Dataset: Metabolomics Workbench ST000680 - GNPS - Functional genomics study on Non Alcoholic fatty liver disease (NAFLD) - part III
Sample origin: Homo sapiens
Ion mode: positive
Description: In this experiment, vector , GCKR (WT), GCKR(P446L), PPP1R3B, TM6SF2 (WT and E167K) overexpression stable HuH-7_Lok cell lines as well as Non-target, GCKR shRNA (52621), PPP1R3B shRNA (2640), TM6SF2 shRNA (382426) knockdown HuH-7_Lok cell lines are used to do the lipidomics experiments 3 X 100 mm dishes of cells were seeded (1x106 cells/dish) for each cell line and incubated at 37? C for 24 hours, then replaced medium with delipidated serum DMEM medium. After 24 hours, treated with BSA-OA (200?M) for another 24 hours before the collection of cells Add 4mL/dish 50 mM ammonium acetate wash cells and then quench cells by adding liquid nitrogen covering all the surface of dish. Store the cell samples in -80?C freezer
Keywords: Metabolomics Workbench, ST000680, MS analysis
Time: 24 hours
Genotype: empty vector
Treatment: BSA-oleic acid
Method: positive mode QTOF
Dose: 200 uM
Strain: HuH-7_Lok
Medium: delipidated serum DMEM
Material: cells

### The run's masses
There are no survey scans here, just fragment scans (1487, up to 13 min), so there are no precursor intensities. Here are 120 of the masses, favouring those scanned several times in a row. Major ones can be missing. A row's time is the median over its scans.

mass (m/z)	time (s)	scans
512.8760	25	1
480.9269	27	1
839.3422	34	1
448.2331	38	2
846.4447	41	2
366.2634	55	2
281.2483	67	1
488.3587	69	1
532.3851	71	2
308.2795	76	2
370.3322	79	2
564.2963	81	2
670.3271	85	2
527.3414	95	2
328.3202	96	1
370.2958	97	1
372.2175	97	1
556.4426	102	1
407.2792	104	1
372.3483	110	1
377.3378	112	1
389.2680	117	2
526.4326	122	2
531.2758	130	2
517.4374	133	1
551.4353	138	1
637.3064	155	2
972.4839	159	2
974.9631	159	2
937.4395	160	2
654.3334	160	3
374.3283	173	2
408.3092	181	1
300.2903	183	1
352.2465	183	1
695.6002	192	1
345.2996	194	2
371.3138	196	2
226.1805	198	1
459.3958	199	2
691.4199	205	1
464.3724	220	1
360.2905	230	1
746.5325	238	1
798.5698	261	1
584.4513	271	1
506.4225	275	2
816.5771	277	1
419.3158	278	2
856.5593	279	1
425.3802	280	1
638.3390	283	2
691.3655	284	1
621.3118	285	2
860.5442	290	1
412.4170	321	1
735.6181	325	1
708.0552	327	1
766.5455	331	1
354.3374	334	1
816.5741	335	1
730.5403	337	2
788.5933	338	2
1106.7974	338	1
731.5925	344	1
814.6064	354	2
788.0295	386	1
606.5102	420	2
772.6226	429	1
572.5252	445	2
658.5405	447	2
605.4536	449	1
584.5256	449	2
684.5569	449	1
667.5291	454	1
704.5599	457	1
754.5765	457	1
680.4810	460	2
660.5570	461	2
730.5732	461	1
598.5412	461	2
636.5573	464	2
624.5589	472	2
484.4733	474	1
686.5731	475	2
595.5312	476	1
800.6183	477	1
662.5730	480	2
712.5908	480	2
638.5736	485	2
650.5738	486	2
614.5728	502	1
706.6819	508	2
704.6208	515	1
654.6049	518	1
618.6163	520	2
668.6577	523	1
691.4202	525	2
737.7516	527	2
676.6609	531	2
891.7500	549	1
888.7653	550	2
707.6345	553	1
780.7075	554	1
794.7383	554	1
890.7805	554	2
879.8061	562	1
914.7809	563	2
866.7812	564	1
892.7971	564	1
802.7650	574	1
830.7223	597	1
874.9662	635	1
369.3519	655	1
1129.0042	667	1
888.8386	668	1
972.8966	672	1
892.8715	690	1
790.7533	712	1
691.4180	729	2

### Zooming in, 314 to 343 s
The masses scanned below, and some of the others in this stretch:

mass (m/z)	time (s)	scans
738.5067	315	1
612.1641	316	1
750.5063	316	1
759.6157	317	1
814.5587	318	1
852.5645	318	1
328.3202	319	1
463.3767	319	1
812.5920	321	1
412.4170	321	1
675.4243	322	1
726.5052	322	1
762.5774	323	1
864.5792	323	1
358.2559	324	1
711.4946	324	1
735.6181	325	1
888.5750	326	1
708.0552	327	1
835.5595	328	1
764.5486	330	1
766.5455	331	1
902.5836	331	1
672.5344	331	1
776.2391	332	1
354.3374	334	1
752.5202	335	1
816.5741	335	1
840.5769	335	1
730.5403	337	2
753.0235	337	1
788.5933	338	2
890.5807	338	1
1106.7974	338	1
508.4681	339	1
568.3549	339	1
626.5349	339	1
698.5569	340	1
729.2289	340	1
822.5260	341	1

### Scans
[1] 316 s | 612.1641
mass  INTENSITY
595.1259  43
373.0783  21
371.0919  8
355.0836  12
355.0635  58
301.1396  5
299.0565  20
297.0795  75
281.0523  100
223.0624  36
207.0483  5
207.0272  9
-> Reads as siloxane background ion. Confidence 0.95.

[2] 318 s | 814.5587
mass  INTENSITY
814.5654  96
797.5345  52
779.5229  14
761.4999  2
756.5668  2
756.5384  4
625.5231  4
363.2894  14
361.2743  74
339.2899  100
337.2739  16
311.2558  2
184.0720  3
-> Precursor loses NH3 to 797.5345, H2O + NH3 to 779.5229. Formula: undetermined. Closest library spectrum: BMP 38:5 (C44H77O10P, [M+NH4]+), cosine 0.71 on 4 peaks; too weak to name it.

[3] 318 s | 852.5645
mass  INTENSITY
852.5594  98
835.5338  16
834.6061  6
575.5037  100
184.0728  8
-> C43H83NO13P+; most likely C43H79O13P as [M+NH4]+. No structure assigned. Confidence 0.97.

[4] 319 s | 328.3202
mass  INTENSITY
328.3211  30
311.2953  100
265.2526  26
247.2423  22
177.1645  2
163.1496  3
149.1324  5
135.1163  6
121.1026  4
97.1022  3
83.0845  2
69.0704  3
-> Probably FA 18:1 ethyl ester, C20H38O2, as [M+NH4]+. Confidence 0.72.

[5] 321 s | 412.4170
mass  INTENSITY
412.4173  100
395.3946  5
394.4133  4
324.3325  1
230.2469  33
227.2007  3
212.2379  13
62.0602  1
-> Formula candidates: C26H54NO2+ 0.45. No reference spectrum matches.

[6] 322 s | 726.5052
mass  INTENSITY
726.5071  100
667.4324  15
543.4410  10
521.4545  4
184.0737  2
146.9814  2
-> Lipid PC 30:1 (C38H74NO8P, [M+Na]+); chains and positions are not fixed. Confidence 0.98.

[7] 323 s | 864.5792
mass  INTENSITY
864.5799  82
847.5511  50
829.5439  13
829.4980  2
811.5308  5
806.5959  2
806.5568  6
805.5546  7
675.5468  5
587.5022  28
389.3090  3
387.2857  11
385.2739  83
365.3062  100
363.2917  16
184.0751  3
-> Tentative composition C48H83NO10P+.

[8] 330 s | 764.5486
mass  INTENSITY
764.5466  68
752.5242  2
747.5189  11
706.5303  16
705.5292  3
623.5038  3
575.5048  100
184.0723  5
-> Lipid: PG 34:2 (C40H75O10P, [M+NH4]+).

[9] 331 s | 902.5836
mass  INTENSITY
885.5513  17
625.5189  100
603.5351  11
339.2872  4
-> C47H85NO13P+; most likely C47H81O13P as [M+NH4]+. No structure assigned. Confidence 1.00.

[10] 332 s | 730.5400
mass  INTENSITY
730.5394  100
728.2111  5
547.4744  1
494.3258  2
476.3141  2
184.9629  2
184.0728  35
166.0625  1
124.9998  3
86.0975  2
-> Level 3: PC 32:2 | C40H76NO8P | [M+H]+. Only the total of carbons and double bonds is known.

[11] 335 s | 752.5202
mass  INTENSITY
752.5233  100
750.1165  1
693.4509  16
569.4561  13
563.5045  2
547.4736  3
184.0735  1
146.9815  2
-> Elutes with scan 10, and the two masses fit one molecule, C40H76NO8P, as [M+H]+ there and [M+Na]+ here. The ion is then C40H76NNaO8P+.

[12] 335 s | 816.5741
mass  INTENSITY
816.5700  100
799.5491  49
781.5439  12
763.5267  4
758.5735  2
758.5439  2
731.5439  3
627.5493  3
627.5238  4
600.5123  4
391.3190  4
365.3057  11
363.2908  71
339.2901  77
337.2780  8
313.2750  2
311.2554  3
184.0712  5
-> C44H83NO10P+; most likely C44H79O10P as [M+NH4]+. No structure assigned. Confidence 0.97. Likely class: Glycerophospholipids.

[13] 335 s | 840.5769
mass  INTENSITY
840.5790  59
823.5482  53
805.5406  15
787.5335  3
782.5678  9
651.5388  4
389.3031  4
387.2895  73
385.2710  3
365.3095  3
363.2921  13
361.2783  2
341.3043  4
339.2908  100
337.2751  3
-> C46H83NO10P+; most likely C46H79O10P as [M+NH4]+. No structure assigned. Confidence 0.99. Likely class: Glycerophospholipids.

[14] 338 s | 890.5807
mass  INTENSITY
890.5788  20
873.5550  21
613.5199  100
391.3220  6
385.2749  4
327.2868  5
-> PI 37:4, C46H81O13P, [M+NH4]+; phosphatidylinositol by its class-specific fragments.

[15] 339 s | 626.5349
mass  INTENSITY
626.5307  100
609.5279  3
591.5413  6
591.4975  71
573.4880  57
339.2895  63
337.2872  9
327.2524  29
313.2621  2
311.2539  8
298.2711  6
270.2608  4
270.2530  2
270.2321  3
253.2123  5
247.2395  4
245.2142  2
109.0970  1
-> Precursor loses H2O + NH3 to 591.4975. C37H72NO6+; most likely C37H68O6 as [M+NH4]+. No structure assigned. Confidence 0.91.

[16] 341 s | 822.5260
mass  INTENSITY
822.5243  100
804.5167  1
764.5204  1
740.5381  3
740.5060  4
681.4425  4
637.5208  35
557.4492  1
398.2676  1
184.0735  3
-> phosphatidylserine; PS 39:6; C45H76NO10P; [M+H]+. Only the total of carbons and double bonds is known.

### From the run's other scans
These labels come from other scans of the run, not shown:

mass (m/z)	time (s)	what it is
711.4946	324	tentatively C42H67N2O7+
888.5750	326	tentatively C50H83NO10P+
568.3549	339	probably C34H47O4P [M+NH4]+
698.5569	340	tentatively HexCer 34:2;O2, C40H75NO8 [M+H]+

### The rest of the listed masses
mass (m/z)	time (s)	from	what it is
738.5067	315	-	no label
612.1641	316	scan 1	probably a siloxane background ion
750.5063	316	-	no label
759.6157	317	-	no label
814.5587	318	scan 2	no label
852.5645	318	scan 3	probably C43H79O13P [M+NH4]+
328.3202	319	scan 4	likely FA 18:1 ethyl ester, C20H38O2 [M+NH4]+
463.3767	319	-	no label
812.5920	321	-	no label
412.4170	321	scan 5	no label
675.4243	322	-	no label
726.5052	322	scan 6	PC 30:1, C38H74NO8P [M+Na]+
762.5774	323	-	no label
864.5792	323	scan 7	tentatively C48H83NO10P+
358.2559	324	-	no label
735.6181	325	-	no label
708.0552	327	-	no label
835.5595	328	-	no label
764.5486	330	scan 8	PG 34:2 or its isomer BMP, C40H75O10P [M+NH4]+
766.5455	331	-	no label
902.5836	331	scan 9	probably C47H81O13P [M+NH4]+
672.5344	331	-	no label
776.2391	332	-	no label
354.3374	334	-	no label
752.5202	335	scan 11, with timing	probably [M+Na]+ of the molecule that gives 730.5403 (PC 32:2)
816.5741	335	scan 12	probably C44H79O10P [M+NH4]+
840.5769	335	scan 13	probably C46H79O10P [M+NH4]+
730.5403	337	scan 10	PC 32:2, C40H76NO8P [M+H]+
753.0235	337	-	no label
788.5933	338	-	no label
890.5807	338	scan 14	PI 37:4, C46H81O13P [M+NH4]+
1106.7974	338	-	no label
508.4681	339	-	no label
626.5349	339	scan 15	probably C37H68O6 [M+NH4]+
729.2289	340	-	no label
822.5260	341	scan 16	PS 39:6, C45H76NO10P [M+H]+

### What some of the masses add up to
- At 337 s, 2 masses probably come from one molecule, PC 32:2 (C40H76NO8P): 730.5403 [M+H]+ and 752.5202 [M+Na]+.